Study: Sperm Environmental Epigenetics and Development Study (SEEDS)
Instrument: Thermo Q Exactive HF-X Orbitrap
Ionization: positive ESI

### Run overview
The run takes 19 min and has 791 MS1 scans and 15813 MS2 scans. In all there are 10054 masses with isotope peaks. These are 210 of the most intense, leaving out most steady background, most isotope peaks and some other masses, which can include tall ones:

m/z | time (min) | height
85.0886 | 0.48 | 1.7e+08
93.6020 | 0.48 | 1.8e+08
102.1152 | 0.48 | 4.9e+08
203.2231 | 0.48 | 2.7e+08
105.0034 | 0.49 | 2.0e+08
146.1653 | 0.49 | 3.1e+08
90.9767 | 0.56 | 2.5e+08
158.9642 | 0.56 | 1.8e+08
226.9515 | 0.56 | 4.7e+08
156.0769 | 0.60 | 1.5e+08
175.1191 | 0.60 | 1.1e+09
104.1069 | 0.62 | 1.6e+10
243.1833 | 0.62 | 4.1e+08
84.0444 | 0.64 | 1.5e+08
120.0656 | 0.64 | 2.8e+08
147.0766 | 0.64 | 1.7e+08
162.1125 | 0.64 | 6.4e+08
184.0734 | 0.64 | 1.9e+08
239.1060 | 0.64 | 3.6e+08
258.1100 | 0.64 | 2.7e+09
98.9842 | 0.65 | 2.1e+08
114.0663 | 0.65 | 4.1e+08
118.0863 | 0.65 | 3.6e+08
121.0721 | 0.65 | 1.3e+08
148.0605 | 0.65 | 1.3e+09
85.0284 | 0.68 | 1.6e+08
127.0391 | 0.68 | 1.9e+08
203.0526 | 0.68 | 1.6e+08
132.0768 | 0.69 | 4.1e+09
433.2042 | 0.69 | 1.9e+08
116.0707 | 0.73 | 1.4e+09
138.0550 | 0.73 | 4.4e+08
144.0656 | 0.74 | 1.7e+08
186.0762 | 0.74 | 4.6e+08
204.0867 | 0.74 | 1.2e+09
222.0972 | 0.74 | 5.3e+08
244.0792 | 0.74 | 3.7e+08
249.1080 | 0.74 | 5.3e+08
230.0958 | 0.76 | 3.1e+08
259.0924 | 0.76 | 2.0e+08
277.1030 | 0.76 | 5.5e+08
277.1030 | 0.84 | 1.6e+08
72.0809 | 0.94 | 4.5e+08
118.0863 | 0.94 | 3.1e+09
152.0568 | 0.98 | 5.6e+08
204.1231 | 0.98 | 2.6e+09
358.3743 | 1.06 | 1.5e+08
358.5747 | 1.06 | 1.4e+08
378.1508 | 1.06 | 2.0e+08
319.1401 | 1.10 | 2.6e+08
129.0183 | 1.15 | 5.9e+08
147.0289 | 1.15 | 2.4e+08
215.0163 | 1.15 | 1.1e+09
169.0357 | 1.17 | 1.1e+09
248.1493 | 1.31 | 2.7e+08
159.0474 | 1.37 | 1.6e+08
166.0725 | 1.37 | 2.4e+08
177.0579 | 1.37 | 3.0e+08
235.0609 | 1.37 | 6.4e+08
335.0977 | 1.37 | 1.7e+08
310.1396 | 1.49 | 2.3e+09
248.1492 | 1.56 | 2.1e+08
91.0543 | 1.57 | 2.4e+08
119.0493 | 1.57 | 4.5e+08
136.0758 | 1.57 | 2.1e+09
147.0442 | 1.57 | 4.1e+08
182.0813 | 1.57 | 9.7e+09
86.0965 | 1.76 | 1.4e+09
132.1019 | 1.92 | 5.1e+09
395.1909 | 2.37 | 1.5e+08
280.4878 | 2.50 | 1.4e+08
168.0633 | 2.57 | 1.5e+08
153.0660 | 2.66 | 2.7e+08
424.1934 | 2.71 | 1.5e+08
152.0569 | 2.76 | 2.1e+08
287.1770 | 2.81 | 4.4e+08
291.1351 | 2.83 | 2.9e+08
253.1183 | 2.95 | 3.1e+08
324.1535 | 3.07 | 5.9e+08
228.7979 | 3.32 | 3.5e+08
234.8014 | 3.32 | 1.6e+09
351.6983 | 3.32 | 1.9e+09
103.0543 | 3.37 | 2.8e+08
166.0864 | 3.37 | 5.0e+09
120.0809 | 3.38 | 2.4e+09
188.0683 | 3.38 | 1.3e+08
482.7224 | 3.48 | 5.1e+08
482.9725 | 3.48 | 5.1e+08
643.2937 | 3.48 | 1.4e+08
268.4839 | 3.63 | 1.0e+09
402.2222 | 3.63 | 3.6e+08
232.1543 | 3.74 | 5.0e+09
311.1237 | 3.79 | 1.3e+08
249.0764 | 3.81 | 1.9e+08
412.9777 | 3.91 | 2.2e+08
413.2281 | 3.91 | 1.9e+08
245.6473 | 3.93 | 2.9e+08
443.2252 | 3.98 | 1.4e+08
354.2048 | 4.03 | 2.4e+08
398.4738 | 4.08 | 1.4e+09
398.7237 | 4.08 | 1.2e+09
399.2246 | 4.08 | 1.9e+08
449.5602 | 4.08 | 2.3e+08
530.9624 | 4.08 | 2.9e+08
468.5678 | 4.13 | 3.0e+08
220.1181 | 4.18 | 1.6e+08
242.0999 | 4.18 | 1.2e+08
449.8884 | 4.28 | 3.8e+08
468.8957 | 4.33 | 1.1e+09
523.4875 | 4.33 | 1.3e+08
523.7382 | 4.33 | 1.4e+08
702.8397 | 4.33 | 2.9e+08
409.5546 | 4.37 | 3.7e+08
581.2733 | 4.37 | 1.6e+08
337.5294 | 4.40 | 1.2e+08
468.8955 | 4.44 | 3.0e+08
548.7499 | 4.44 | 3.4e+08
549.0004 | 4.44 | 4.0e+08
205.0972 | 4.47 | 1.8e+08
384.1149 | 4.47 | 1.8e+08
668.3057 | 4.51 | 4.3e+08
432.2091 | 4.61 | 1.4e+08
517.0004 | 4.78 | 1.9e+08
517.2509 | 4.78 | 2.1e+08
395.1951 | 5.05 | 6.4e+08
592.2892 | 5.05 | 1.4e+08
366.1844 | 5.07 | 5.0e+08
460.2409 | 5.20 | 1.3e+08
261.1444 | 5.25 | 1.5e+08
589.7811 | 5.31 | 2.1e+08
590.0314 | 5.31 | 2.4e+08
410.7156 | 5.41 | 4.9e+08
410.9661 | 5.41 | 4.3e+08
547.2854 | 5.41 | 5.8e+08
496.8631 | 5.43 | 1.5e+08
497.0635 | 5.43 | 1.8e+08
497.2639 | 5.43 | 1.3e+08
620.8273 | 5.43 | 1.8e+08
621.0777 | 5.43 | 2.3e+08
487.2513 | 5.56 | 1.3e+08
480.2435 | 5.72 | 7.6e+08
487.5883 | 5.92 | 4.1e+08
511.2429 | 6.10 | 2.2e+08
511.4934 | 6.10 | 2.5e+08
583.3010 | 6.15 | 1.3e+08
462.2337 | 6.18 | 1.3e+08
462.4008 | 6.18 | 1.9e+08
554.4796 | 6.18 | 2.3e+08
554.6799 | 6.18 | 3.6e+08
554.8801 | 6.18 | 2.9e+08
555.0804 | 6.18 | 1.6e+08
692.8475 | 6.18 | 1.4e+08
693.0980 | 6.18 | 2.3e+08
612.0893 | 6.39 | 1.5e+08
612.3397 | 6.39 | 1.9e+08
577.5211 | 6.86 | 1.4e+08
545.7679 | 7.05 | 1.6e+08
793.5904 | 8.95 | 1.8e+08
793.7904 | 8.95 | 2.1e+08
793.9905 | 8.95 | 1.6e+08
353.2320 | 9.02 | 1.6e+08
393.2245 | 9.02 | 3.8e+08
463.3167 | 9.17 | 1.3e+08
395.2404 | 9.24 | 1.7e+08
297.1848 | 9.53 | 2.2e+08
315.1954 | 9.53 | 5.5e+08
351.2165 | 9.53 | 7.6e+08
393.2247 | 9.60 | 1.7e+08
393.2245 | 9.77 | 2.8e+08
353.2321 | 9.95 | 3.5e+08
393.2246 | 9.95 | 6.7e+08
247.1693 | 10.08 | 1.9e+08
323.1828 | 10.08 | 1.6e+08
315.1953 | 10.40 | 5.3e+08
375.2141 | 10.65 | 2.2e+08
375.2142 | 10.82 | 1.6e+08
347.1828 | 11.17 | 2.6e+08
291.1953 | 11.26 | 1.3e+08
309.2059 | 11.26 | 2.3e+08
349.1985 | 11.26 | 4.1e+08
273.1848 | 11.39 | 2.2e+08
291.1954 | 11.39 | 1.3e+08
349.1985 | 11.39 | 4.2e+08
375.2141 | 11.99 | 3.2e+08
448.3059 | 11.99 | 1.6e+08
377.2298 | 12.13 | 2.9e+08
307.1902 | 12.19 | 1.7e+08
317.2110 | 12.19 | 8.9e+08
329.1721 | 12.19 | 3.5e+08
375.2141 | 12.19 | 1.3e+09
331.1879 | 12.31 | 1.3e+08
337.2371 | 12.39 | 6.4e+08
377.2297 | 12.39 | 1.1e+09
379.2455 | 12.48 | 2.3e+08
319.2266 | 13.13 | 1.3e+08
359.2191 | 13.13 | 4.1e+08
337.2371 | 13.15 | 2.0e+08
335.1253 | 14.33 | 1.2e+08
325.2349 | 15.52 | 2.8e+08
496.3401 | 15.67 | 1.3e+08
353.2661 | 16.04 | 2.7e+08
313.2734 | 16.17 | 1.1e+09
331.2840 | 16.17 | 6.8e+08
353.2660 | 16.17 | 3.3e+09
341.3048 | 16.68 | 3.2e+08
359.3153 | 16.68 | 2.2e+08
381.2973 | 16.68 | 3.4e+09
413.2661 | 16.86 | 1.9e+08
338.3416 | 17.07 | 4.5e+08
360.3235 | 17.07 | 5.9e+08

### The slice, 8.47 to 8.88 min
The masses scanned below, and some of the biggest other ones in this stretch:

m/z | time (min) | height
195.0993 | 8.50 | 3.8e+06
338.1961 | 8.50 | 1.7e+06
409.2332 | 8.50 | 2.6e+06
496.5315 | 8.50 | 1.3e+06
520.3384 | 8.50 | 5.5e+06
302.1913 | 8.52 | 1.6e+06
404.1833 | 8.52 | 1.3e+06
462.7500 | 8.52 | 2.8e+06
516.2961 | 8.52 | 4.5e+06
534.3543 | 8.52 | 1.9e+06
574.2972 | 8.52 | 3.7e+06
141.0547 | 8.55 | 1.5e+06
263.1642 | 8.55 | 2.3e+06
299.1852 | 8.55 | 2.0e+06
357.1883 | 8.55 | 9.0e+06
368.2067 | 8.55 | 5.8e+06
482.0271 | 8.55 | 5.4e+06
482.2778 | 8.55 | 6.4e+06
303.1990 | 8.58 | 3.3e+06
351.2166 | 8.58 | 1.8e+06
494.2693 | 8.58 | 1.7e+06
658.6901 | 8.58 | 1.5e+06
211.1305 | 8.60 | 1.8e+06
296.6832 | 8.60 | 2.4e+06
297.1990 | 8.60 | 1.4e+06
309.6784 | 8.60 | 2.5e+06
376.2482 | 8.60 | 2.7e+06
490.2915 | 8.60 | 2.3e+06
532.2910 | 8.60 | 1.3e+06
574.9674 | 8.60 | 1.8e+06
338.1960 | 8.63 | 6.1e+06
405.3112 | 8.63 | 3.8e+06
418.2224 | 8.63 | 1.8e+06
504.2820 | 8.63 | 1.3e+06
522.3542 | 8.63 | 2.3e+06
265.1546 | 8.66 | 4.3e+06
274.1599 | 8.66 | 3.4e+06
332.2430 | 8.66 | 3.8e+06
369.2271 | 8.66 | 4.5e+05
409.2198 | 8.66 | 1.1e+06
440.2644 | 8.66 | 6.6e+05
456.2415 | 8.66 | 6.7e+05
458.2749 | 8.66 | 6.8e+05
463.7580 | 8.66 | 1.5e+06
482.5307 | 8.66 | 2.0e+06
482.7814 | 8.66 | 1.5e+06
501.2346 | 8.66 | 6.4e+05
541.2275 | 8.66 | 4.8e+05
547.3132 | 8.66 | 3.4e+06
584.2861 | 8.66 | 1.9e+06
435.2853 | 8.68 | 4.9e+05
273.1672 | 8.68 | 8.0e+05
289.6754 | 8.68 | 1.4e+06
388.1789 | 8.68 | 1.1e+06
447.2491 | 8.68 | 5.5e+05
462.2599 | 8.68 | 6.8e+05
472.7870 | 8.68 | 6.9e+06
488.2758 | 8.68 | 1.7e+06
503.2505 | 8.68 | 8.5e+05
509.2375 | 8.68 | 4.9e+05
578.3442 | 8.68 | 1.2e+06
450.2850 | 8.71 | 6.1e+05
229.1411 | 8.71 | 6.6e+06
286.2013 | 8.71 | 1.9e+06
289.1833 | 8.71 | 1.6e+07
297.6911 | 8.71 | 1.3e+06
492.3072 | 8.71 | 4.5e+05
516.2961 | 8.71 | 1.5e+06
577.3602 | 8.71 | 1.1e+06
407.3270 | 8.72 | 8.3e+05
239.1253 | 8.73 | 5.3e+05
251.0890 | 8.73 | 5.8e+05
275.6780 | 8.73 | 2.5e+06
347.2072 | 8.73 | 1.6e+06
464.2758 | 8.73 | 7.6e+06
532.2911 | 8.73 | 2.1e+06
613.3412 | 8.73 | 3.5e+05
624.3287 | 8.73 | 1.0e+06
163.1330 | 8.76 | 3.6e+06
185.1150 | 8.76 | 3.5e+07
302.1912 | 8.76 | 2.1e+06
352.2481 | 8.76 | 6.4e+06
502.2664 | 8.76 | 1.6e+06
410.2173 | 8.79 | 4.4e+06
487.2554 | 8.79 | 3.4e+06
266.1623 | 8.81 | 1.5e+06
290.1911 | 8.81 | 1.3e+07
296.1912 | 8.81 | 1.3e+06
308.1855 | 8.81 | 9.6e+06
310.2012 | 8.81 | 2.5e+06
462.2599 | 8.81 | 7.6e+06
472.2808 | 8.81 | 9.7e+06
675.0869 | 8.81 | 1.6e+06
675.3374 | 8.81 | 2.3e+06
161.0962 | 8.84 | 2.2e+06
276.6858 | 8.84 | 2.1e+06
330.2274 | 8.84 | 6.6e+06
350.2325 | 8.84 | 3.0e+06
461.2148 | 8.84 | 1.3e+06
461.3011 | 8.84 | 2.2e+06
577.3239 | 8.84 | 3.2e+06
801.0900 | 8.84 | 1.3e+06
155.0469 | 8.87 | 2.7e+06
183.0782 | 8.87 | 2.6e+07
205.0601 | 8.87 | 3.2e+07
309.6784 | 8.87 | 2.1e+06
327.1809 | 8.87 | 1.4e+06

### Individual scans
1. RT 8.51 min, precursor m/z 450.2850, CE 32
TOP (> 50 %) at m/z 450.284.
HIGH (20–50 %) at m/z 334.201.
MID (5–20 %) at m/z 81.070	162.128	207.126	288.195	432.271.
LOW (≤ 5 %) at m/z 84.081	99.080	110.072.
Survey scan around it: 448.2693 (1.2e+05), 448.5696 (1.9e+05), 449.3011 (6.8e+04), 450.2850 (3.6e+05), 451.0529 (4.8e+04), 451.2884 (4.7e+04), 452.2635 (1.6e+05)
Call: Tentative composition C25H40NO6+.
Annotated peaks:
- 450.284 = C25H40NO6+ (precursor)
- 334.201 = C19H28NO4+
- 207.126 = C12H17NO2+•
- 162.128 = C11H16N+
- 99.080 = C6H11O+
- 84.081 = C5H10N+
- 81.070 = C6H9+

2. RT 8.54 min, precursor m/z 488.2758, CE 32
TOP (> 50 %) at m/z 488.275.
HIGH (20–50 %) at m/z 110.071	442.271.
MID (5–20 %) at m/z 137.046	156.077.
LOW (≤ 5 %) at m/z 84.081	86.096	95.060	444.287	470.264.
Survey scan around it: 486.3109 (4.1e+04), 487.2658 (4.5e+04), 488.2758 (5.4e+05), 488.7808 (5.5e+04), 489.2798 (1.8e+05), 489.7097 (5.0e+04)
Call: Formula only (level 4): C26H37N3O6, [M+H]+.
Annotated peaks:
- 488.275 = C26H38N3O6+ (precursor)
- 444.287 = C25H38N3O4+ loss of CO2
- 442.271 = C25H36N3O4+ loss of CH2O2
- 156.077 = C6H10N3O2+
- 137.046 = C7H7NO2+•
- 110.071 = C5H8N3+
- 95.060 = C5H7N2+
- 86.096 = C5H12N+
- 84.081 = C5H10N+

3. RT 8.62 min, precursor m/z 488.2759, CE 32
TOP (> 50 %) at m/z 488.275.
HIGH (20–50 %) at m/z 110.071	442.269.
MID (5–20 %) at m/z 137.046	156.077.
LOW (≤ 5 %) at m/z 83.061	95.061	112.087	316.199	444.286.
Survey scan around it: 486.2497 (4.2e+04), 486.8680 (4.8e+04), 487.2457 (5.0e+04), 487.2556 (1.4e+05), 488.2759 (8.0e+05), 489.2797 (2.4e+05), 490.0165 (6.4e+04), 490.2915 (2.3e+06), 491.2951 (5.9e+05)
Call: C26H38N3O6+ fits the precursor's mass; [M+H]+ of C26H37N3O6. Structure not assigned.
Annotated peaks:
- 488.275 = C26H38N3O6+ (precursor)
- 444.286 = C25H38N3O4+ loss of CO2
- 442.269 = C25H36N3O4+ loss of CH2O2
- 156.077 = C6H10N3O2+
- 112.087 = C5H10N3+
- 110.071 = C5H8N3+
- 95.061 = C5H7N2+
- 83.061 = C4H7N2+

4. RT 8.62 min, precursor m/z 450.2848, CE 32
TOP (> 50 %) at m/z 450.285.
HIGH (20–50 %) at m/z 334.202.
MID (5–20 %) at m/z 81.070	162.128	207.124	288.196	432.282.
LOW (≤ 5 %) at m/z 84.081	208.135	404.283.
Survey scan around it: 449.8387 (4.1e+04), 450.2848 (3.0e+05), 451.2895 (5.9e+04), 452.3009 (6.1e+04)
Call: Tentative composition C25H40NO6+.
Annotated peaks:
- 450.285 = C25H40NO6+ (precursor)
- 334.202 = C19H28NO4+
- 288.196 = C18H26NO2+
- 162.128 = C11H16N+
- 84.081 = C5H10N+
- 81.070 = C6H9+

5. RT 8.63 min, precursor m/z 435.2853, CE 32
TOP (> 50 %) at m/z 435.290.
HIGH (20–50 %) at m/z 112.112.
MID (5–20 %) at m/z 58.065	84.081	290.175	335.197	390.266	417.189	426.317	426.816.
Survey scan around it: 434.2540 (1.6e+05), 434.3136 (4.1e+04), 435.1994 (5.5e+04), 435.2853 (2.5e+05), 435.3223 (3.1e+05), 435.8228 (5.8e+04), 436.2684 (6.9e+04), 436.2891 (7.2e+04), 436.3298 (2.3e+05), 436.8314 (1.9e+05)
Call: Fragments with one fitting formula: 112.112 C7H14N+, 84.081 C5H10N+, 58.065 C3H8N+. The spectrum may be mixed.

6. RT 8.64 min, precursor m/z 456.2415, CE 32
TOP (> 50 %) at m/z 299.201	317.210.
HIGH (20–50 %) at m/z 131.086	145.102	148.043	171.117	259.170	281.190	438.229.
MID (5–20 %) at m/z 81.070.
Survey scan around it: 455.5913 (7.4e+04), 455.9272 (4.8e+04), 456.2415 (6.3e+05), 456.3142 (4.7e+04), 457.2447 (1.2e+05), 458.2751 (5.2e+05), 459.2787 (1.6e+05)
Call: The ion is C23H38NO6S+.
Annotated peaks:
- 299.201 = C20H27O2+
- 281.190 = C20H25O+
- 259.170 = C17H23O2+
- 171.117 = C13H15+
- 148.043 = C5H10NO2S+
- 145.102 = C11H13+
- 131.086 = C10H11+
- 81.070 = C6H9+

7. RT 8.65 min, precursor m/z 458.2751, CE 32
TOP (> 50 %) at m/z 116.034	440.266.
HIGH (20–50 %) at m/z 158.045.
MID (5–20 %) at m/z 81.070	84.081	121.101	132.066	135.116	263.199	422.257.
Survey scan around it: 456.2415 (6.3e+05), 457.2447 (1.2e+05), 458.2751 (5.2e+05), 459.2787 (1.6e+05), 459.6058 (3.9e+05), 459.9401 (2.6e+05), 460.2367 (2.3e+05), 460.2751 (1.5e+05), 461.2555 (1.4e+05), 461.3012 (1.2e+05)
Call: Tentative composition C23H40NO8+.
Annotated peaks:
- 440.266 = C23H38NO7+ loss of H2O
- 158.045 = C6H8NO4+
- 135.116 = C10H15+
- 132.066 = C5H10NO3+
- 121.101 = C9H13+
- 116.034 = C4H6NO3+
- 84.081 = C5H10N+
- 81.070 = C6H9+

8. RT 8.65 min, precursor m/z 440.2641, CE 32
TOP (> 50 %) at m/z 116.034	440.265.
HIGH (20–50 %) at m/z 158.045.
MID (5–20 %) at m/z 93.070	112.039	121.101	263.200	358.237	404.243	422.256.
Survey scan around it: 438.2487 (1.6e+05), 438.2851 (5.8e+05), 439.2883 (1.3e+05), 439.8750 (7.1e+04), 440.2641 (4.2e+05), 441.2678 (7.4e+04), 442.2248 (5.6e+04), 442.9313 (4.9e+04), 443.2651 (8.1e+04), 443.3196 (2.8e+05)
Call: Elutes with scan 7, whose fragments include this mass, so it may be a piece formed before the scan. Going by this scan only: Tentative composition C23H38NO7+.
Annotated peaks:
- 440.265 = C23H38NO7+ (precursor)
- 404.243 = C23H34NO5+ loss of 2 H2O
- 358.237 = C22H32NO3+
- 263.200 = C17H27O2+
- 158.045 = C6H8NO4+
- 121.101 = C9H13+
- 116.034 = C4H6NO3+
- 112.039 = C5H6NO2+
- 93.070 = C7H9+

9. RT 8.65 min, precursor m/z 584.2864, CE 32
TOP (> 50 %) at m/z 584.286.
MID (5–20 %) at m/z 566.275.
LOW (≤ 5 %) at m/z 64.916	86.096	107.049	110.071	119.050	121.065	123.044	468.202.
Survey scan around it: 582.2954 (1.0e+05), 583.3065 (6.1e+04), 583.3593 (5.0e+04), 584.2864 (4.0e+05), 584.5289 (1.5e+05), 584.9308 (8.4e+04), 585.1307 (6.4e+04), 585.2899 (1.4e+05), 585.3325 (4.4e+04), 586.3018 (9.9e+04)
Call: Precursor loses H2O to 566.275. Fragments with one fitting formula: 123.044 C7H7O2+, 121.065 C8H9O+, 110.071 C5H8N3+, 107.049 C7H7O+, 86.096 C5H12N+. Candidate ion formulas, none certain: C33H38N5O5+, score 0.39.

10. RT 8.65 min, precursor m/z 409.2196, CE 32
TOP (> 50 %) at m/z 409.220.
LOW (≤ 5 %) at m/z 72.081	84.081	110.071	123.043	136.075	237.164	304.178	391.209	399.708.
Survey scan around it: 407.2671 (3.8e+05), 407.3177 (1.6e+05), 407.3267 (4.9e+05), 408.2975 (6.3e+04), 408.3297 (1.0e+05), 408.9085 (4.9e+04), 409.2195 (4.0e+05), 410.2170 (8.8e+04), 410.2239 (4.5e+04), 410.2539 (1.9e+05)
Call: Precursor loses H2O to 391.209. Fragments with one fitting formula: 84.081 C5H10N+, 72.081 C4H10N+.

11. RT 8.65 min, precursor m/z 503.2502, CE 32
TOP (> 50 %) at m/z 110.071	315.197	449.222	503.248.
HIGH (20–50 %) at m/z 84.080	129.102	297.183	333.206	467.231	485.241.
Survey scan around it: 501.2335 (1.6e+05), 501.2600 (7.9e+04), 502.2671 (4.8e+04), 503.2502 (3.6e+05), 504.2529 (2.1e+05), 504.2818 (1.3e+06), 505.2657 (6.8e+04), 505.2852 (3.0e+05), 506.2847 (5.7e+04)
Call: Precursor loses H2O to 485.241. Fragments with one fitting formula: 129.102 C6H13N2O+, 110.071 C5H8N3+, 84.080 C5H10N+.

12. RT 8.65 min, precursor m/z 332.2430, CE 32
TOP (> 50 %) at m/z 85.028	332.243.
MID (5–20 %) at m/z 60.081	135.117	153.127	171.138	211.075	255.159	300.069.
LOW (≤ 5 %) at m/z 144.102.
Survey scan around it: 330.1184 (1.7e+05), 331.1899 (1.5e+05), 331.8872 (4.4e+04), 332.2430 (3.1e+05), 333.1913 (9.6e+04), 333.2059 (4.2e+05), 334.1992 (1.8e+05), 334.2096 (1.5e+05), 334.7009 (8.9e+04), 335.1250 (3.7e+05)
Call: [M+H]+ of CAR 10:0;O, C17H33NO5 (rule-based lipid annotation). Only the carbons, unsaturation and extra oxygens of the chain are known.
Annotated peaks:
- 332.243 = C17H34NO5+ (precursor)
- 255.159 = C14H23O4+
- 171.138 = C10H19O2+
- 153.127 = C10H17O+
- 144.102 = C7H14NO2+
- 135.117 = C10H15+
- 85.028 = C4H5O2+
- 60.081 = C3H10N+

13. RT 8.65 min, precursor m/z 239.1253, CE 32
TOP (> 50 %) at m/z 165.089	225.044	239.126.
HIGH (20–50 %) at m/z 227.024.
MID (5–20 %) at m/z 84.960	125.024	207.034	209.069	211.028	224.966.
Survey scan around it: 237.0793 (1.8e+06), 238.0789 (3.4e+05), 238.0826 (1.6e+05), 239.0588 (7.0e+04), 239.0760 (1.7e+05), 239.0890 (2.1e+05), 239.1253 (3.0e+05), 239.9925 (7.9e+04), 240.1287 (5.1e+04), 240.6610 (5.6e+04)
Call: Reads as siloxane background ion. The spectrum may be mixed.

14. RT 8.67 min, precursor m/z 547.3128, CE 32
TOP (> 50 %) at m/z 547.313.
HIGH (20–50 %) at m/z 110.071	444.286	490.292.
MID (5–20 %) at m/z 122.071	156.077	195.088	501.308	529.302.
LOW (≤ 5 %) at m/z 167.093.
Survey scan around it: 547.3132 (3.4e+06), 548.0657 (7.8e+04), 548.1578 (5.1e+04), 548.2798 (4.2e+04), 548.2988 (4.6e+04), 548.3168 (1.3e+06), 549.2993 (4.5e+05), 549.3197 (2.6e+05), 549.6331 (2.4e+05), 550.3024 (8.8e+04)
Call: Ion C28H43N4O7+, likely [M+H]+ of C28H42N4O7; structure open. Class: Carboxylic acids and derivatives.
Annotated peaks:
- 547.313 = C28H43N4O7+ (precursor)
- 529.302 = C28H41N4O6+ loss of H2O
- 501.308 = C27H41N4O5+ loss of CH2O2
- 490.292 = C26H40N3O6+ loss of C2H3NO
- 444.286 = C25H38N3O4+
- 195.088 = C8H11N4O2+
- 167.093 = C7H11N4O+
- 156.077 = C6H10N3O2+
- 122.071 = C6H8N3+
- 110.071 = C5H8N3+

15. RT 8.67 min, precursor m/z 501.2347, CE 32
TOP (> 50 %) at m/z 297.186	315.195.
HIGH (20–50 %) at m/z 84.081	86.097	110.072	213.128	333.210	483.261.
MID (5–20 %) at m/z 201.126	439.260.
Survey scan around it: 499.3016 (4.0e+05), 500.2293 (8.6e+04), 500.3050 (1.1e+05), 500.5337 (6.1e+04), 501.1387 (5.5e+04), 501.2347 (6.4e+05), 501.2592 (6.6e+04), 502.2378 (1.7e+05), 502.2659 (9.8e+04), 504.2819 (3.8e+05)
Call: Fragments with one fitting formula: 110.072 C5H8N3+, 86.097 C5H12N+, 84.081 C5H10N+.

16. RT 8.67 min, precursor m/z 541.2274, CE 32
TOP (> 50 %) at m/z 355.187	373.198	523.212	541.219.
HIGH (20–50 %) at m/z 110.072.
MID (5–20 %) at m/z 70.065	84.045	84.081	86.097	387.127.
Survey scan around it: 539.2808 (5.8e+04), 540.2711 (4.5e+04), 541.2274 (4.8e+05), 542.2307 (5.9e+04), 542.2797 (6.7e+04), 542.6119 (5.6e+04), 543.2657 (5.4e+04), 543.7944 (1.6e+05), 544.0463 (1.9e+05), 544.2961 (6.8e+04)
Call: Fragments with one fitting formula: 110.072 C5H8N3+, 86.097 C5H12N+, 84.081 C5H10N+, 84.045 C4H6NO+, 70.065 C4H8N+.

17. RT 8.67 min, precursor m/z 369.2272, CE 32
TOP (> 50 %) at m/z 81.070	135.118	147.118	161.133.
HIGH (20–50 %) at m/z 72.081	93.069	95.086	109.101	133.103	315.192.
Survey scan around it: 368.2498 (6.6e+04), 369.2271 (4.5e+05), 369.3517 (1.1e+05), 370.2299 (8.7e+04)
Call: Tentative composition C20H33O6+.
Annotated peaks:
- 161.133 = C12H17+
- 147.118 = C11H15+
- 109.101 = C8H13+
- 95.086 = C7H11+
- 93.069 = C7H9+
- 81.070 = C6H9+

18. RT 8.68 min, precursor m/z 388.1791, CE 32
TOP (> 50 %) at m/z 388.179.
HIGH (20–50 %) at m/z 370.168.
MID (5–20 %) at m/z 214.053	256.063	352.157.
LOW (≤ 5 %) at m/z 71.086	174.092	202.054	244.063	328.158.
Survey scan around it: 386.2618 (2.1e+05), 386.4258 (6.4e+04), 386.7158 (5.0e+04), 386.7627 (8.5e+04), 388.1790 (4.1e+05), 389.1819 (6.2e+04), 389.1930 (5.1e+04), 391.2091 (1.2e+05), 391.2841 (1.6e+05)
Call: Tentative composition C18H30NO6S+.
Annotated peaks:
- 388.179 = C18H30NO6S+ (precursor)
- 370.168 = C18H28NO5S+ loss of H2O
- 352.157 = C18H26NO4S+ loss of 2 H2O
- 328.158 = C16H26NO4S+ loss of C2H4O2
- 256.063 = C11H14NO4S+
- 214.053 = C9H12NO3S+
- 202.054 = C8H12NO3S+
- 174.092 = C11H12NO+
- 71.086 = C5H11+

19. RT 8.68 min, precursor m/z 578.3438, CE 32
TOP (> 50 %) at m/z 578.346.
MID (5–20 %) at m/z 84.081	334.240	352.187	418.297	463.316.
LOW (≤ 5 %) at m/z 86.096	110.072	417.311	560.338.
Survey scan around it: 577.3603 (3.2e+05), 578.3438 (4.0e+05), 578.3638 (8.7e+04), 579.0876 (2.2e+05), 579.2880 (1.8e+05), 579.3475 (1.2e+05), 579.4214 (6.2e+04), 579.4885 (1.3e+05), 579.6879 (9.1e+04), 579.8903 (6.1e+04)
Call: Fragments with one fitting formula: 110.072 C5H8N3+, 86.096 C5H12N+, 84.081 C5H10N+. Candidate ion formulas, none certain: C30H48N3O8+, score 0.45.

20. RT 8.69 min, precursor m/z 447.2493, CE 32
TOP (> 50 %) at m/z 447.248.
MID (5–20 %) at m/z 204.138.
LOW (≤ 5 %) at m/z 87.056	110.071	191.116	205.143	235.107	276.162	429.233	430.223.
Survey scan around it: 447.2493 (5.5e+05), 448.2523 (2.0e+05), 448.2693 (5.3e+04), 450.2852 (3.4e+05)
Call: Tentative composition C24H35N2O6+.
Annotated peaks:
- 447.248 = C24H35N2O6+ (precursor)
- 430.223 = C24H32NO6+ loss of NH3
- 235.107 = C12H15N2O3+
- 204.138 = C13H18NO+
- 87.056 = C3H7N2O+

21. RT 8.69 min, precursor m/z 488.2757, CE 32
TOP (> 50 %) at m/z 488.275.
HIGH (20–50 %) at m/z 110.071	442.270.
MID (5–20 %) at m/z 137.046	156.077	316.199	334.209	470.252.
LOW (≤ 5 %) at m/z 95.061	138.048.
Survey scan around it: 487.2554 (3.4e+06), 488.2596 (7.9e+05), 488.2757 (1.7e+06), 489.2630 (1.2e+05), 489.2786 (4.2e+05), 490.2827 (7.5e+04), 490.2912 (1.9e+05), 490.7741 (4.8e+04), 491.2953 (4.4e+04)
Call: Tentative composition C26H38N3O6+. This ion alone may not settle the call.
Annotated peaks:
- 488.275 = C26H38N3O6+ (precursor)
- 442.270 = C25H36N3O4+ loss of CH2O2
- 156.077 = C6H10N3O2+
- 110.071 = C5H8N3+
- 95.061 = C5H7N2+

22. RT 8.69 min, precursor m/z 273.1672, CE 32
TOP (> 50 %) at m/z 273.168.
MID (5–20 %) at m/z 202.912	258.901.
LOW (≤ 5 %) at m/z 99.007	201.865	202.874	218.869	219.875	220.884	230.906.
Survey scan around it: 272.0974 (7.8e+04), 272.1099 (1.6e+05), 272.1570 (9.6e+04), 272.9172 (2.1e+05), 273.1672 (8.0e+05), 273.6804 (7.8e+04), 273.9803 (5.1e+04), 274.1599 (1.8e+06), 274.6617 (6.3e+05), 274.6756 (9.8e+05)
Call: Reads as inorganic or metal-containing ion.

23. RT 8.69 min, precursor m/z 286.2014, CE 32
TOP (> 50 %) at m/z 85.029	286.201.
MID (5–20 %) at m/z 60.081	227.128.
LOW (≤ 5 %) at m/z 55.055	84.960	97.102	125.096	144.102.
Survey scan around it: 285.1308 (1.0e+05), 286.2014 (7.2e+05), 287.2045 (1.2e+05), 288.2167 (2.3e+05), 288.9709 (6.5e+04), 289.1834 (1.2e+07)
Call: The ion is C15H28NO4+. Class: Fatty Acyls.
Annotated peaks:
- 286.201 = C15H28NO4+ (precursor)
- 227.128 = C12H19O4+ loss of C3H9N
- 85.029 = C4H5O2+
- 60.081 = C3H10N+

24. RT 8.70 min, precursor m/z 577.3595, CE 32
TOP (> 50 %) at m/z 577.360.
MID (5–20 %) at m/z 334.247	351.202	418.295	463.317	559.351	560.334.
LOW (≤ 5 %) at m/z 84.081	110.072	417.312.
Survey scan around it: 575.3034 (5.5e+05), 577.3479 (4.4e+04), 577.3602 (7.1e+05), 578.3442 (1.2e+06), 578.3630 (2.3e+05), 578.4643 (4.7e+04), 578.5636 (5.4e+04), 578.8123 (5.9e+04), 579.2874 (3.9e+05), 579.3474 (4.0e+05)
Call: Tentative composition C30H49N4O7+.
Annotated peaks:
- 577.360 = C30H49N4O7+ (precursor)
- 560.334 = C30H46N3O7+ loss of NH3
- 559.351 = C30H47N4O6+ loss of H2O
- 463.317 = C26H43N2O5+
- 418.295 = C25H40NO4+
- 417.312 = C25H41N2O3+
- 351.202 = C17H27N4O4+
- 110.072 = C5H8N3+
- 84.081 = C5H10N+

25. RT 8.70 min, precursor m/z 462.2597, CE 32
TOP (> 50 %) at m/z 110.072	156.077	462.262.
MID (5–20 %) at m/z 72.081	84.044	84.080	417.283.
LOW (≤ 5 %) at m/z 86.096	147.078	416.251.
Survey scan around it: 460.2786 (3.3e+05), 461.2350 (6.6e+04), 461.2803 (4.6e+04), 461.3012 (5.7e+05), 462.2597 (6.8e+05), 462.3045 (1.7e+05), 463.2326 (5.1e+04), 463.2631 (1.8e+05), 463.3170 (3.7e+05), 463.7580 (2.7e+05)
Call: Tentative composition C24H36N3O6+.
Annotated peaks:
- 462.262 = C24H36N3O6+ (precursor)
- 156.077 = C6H10N3O2+
- 110.072 = C5H8N3+
- 86.096 = C5H12N+
- 84.080 = C5H10N+
- 84.044 = C4H6NO+
- 72.081 = C4H10N+

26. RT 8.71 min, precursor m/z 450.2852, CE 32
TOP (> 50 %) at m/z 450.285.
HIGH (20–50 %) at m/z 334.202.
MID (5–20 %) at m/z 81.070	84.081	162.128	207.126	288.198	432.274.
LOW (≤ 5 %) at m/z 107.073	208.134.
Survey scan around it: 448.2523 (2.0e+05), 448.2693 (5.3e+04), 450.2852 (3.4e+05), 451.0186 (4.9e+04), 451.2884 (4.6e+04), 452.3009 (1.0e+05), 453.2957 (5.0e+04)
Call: Tentative composition C25H40NO6+.
Annotated peaks:
- 450.285 = C25H40NO6+ (precursor)
- 432.274 = C25H38NO5+ loss of H2O
- 334.202 = C19H28NO4+
- 208.134 = C12H18NO2+
- 207.126 = C12H17NO2+•
- 162.128 = C11H16N+
- 107.073 = C7H9N+•
- 84.081 = C5H10N+
- 81.070 = C6H9+

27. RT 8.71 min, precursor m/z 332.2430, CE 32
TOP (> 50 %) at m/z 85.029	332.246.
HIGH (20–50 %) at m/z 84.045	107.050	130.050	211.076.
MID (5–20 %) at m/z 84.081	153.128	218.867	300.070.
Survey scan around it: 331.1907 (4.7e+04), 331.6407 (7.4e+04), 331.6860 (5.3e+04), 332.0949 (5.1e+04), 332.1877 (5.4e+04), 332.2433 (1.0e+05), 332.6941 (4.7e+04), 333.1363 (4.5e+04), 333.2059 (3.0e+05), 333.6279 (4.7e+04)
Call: Fragments with one fitting formula: 130.050 C5H8NO3+, 85.029 C4H5O2+, 84.081 C5H10N+, 84.045 C4H6NO+. The spectrum may be mixed.

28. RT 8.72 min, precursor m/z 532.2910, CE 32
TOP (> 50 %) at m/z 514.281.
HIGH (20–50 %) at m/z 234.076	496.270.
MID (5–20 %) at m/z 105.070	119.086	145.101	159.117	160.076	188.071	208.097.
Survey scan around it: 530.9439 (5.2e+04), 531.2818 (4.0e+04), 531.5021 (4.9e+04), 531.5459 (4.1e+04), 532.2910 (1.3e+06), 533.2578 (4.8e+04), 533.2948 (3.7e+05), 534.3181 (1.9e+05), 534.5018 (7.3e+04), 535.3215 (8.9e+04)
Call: Tentative composition C29H42NO8+.
Annotated peaks:
- 514.281 = C29H40NO7+ loss of H2O
- 496.270 = C29H38NO6+ loss of 2 H2O
- 234.076 = C12H12NO4+
- 208.097 = C11H14NO3+
- 188.071 = C11H10NO2+
- 160.076 = C10H10NO+
- 159.117 = C12H15+
- 145.101 = C11H13+
- 119.086 = C9H11+
- 105.070 = C8H9+

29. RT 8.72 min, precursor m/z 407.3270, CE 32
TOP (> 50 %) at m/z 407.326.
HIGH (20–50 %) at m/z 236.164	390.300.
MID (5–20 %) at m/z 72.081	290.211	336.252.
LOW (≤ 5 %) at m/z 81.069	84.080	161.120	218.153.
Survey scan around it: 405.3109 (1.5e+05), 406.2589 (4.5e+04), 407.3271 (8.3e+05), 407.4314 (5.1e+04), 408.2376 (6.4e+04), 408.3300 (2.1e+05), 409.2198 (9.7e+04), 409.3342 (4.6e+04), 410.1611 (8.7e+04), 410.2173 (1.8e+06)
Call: The ion is C24H43N2O3+.
Annotated peaks:
- 407.326 = C24H43N2O3+ (precursor)
- 390.300 = C24H40NO3+ loss of NH3
- 290.211 = C18H28NO2+
- 236.164 = C14H22NO2+
- 218.153 = C14H20NO+
- 161.120 = C11H15N+•
- 84.080 = C5H10N+
- 81.069 = C6H9+
- 72.081 = C4H10N+

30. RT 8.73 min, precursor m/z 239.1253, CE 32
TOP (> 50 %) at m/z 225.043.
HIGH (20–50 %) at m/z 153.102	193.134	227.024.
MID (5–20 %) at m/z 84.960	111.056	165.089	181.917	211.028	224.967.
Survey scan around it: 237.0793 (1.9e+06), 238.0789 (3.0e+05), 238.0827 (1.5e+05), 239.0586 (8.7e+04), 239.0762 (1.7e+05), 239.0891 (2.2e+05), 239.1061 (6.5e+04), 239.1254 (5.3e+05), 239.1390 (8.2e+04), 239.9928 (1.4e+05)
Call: Reads as siloxane background ion. The spectrum may be mixed.

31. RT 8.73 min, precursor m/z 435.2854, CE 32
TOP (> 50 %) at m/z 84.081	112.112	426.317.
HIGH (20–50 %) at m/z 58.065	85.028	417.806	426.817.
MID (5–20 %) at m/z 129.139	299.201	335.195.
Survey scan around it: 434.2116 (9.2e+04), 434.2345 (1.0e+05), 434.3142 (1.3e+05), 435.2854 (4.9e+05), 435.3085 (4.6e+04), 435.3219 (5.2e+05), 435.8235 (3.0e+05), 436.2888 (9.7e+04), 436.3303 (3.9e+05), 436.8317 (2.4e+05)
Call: Fragments with one fitting formula: 129.139 C7H17N2+, 112.112 C7H14N+, 85.028 C4H5O2+, 84.081 C5H10N+, 58.065 C3H8N+. The spectrum may be mixed.

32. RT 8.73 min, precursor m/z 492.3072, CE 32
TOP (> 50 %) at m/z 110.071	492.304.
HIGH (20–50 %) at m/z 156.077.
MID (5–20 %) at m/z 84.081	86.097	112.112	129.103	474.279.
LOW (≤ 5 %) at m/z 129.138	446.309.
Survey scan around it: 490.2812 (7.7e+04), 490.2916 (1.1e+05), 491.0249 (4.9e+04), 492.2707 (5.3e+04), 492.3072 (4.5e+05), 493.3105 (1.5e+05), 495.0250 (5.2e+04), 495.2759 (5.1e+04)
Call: Candidate ion formulas, none certain: C26H42N3O6+, score 0.74. Top candidate: [M+H]+ of C26H41N3O6. Under C26H42N3O6+: fragments: 156.077 C6H10N3O2+, 129.138 C7H17N2+, 129.103 C6H13N2O+, 112.112 C7H14N+, 110.071 C5H8N3+, 86.097 C5H12N+, 84.081 C5H10N+.

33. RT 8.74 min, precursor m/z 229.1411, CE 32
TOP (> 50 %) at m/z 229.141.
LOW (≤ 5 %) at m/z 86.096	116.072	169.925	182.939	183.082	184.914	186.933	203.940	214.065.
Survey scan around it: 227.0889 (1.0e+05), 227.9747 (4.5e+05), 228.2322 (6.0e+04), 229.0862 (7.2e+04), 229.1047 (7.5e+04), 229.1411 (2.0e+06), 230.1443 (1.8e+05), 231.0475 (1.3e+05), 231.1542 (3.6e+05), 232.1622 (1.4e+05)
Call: Reads as inorganic or metal-containing ion. A better scan would help confirm this.

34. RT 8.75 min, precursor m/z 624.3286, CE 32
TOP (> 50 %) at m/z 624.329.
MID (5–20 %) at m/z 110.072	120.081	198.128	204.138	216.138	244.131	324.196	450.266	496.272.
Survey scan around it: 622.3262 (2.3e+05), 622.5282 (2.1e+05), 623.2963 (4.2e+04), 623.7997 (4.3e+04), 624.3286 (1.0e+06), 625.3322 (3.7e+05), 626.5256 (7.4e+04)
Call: Fragments with one fitting formula: 120.081 C8H10N+, 110.072 C5H8N3+. Candidate ion formulas, none certain: C34H46N3O8+, score 0.31.

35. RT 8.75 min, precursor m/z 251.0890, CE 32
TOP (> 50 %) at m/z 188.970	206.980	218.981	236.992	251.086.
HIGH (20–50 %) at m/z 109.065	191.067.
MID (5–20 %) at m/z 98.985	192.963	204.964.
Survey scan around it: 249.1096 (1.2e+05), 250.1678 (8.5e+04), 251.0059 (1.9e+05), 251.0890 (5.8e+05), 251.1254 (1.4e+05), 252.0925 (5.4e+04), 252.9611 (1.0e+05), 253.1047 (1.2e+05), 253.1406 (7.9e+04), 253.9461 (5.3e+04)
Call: Precursor loses C2H4O2 to 191.067. Fragments with one fitting formula: 109.065 C7H9O+.

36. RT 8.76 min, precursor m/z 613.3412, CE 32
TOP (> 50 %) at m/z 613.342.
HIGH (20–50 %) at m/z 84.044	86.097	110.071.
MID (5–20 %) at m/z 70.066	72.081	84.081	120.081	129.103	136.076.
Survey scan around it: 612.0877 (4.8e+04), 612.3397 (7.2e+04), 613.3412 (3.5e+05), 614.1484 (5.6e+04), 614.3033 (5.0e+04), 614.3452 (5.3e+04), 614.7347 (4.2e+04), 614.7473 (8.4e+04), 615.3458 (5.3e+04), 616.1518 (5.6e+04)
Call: Fragments with one fitting formula: 136.076 C8H10NO+, 120.081 C8H10N+, 110.071 C5H8N3+, 86.097 C5H12N+, 84.081 C5H10N+, 84.044 C4H6NO+, 72.081 C4H10N+, 70.066 C4H8N+.

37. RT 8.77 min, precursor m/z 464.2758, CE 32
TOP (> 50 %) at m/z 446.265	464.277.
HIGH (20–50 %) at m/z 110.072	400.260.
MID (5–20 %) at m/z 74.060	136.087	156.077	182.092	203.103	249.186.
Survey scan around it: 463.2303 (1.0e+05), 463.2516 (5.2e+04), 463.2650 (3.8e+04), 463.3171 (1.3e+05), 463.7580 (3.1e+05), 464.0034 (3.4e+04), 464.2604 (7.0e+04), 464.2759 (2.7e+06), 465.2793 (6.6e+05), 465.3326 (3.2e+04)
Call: Ion C24H38N3O6+, likely [M+H]+ of C24H37N3O6; structure open.
Annotated peaks:
- 464.277 = C24H38N3O6+ (precursor)
- 446.265 = C24H36N3O5+ loss of H2O
- 400.260 = C23H34N3O3+ loss of CH2O2 + H2O
- 249.186 = C16H25O2+
- 203.103 = C8H15N2O4+
- 182.092 = C8H12N3O2+
- 156.077 = C6H10N3O2+
- 136.087 = C7H10N3+
- 110.072 = C5H8N3+
- 74.060 = C3H8NO+

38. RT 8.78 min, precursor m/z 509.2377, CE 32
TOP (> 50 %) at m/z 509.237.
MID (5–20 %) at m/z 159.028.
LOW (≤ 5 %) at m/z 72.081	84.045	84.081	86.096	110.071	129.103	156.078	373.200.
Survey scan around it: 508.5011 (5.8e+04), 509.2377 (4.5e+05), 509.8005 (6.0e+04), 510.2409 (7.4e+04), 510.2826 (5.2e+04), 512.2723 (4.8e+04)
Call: Ion C25H34N4NaO6+, likely [M+Na]+ of C25H34N4O6; structure open. This ion alone may not settle the call.
Annotated peaks:
- 509.237 = C25H34N4NaO6+ (precursor)
- 156.078 = C9H11NNa+
- 129.103 = C6H13N2O+
- 110.071 = C5H8N3+
- 86.096 = C5H12N+
- 84.081 = C5H10N+
- 84.045 = C4H6NO+
- 72.081 = C4H10N+

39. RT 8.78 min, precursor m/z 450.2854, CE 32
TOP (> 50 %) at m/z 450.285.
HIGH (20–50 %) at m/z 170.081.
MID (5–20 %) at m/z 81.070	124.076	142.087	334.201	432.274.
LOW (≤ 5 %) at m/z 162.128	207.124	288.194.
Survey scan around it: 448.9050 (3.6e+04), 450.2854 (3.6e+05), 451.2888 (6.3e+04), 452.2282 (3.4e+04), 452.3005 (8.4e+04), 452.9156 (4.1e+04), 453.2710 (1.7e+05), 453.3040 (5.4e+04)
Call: The ion is C25H40NO6+.
Annotated peaks:
- 450.285 = C25H40NO6+ (precursor)
- 432.274 = C25H38NO5+ loss of H2O
- 334.201 = C19H28NO4+
- 170.081 = C8H12NO3+
- 162.128 = C11H16N+
- 142.087 = C7H12NO2+
- 124.076 = C7H10NO+
- 81.070 = C6H9+

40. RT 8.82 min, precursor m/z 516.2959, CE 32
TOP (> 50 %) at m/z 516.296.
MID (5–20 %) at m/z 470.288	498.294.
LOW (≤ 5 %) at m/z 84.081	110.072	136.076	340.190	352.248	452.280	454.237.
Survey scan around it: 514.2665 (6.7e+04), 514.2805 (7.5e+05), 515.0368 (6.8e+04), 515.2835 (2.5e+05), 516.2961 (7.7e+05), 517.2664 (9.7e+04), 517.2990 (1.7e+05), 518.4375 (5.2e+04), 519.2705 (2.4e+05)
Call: Ion C29H42NO7+, likely [M+H]+ of C29H41NO7; structure open.
Annotated peaks:
- 516.296 = C29H42NO7+ (precursor)
- 452.280 = C28H38NO4+ loss of CH2O2 + H2O
- 352.248 = C20H34NO4+
- 340.190 = C21H26NO3+
- 136.076 = C8H10NO+
- 84.081 = C5H10N+

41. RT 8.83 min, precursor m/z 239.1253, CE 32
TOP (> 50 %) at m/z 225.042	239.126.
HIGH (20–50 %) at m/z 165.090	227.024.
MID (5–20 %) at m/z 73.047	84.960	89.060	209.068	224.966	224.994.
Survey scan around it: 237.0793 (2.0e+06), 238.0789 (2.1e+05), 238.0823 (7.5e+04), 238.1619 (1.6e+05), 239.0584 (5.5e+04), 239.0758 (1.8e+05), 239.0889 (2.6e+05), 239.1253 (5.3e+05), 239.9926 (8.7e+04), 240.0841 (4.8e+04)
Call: Reads as siloxane background ion. The spectrum may be mixed.

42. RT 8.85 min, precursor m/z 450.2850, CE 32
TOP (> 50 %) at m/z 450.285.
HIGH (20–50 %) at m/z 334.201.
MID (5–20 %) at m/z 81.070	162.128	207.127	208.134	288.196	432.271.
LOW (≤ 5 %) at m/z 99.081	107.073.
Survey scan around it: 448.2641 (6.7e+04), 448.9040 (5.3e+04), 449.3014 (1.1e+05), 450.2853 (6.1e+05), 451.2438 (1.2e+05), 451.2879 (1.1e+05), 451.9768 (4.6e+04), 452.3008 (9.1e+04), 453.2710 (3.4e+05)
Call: Tentative composition C25H40NO6+.
Annotated peaks:
- 450.285 = C25H40NO6+ (precursor)
- 334.201 = C19H28NO4+
- 288.196 = C18H26NO2+
- 208.134 = C12H18NO2+
- 162.128 = C11H16N+
- 107.073 = C7H9N+•
- 99.081 = C6H11O+
- 81.070 = C6H9+

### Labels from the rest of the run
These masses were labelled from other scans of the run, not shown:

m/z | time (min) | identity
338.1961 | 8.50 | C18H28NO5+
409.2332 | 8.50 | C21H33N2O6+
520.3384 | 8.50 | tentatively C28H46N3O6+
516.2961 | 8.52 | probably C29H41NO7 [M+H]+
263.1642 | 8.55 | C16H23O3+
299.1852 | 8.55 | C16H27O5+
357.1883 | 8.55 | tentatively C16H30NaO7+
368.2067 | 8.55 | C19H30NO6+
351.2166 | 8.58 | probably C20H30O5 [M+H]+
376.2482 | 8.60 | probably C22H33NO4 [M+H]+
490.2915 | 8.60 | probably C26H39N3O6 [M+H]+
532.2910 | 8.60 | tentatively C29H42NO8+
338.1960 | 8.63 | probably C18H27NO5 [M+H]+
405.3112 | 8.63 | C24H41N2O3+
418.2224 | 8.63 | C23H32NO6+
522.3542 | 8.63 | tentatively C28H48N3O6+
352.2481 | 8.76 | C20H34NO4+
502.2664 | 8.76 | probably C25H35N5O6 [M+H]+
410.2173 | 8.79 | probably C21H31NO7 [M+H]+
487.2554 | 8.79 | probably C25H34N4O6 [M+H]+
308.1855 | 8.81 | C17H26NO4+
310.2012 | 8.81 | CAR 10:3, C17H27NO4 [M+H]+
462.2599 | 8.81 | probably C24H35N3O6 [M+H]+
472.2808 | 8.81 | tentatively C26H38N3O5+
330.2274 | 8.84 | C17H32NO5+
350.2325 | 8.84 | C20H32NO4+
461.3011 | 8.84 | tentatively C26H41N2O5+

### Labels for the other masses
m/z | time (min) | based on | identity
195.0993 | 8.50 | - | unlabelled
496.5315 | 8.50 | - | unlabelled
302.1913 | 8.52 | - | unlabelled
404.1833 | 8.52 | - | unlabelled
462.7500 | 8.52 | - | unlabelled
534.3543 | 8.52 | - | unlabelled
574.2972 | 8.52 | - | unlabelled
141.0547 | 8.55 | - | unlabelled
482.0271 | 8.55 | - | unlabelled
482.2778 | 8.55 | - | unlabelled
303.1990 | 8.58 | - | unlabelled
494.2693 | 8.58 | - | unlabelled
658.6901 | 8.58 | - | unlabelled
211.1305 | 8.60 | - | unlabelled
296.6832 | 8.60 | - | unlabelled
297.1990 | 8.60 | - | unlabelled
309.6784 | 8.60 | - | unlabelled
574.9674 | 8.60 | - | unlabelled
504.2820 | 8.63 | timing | probably [M+NH4]+ of the molecule that gives 509.2375 (C25H34N4O6)
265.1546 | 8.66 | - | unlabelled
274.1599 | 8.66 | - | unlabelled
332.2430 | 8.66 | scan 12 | CAR 10:0;O, C17H33NO5 [M+H]+
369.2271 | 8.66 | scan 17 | tentatively C20H33O6+
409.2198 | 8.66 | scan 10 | unlabelled
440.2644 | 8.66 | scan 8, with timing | C23H38NO7+, probably an in-source fragment of the molecule that gives 458.2749 (tentatively C23H40NO8+)
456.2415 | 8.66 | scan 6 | C23H38NO6S+
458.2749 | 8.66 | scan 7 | tentatively C23H40NO8+
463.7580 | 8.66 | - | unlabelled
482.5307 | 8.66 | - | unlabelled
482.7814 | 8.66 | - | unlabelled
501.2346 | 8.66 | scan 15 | unlabelled
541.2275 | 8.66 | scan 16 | unlabelled
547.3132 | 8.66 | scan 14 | probably C28H42N4O7 [M+H]+
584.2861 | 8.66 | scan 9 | unlabelled
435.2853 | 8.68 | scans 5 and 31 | unlabelled
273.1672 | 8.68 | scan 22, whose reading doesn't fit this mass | unlabelled
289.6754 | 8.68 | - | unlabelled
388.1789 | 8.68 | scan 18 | tentatively C18H30NO6S+
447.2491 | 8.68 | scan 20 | tentatively C24H35N2O6+
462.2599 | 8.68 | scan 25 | tentatively C24H36N3O6+
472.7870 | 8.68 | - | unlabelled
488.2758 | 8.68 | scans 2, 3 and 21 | probably C26H37N3O6 [M+H]+
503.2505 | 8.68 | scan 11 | unlabelled
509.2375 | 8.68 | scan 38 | probably C25H34N4O6 [M+Na]+
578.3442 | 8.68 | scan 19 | unlabelled
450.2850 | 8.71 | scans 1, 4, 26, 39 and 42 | tentatively C25H40NO6+
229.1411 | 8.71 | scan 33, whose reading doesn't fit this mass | unlabelled
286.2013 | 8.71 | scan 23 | C15H28NO4+
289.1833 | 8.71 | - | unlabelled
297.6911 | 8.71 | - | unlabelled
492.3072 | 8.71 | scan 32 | unlabelled
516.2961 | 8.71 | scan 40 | probably C29H41NO7 [M+H]+
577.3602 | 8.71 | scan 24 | tentatively C30H49N4O7+
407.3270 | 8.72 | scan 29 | C24H43N2O3+
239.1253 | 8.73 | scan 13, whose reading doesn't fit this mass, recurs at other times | unlabelled (perhaps background, or a peak's tail)
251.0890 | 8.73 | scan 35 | unlabelled
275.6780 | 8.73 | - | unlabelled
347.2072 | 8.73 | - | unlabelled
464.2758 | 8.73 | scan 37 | probably C24H37N3O6 [M+H]+
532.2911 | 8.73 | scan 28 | tentatively C29H42NO8+
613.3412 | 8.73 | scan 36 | unlabelled
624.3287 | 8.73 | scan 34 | unlabelled
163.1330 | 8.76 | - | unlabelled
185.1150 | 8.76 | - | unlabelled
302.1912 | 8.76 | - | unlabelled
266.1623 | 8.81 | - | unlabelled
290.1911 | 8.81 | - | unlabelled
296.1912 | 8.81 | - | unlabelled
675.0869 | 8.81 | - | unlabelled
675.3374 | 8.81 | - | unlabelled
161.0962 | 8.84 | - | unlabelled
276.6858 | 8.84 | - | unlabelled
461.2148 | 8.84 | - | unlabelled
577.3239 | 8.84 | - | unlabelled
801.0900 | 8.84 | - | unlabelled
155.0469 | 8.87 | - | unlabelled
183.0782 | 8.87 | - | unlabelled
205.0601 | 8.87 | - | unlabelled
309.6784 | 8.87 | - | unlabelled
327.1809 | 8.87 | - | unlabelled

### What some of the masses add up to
- At 8.68 min, 2 masses probably come from one molecule, C25H34N4O6: 509.2375 [M+Na]+ and 504.2820 [M+NH4]+.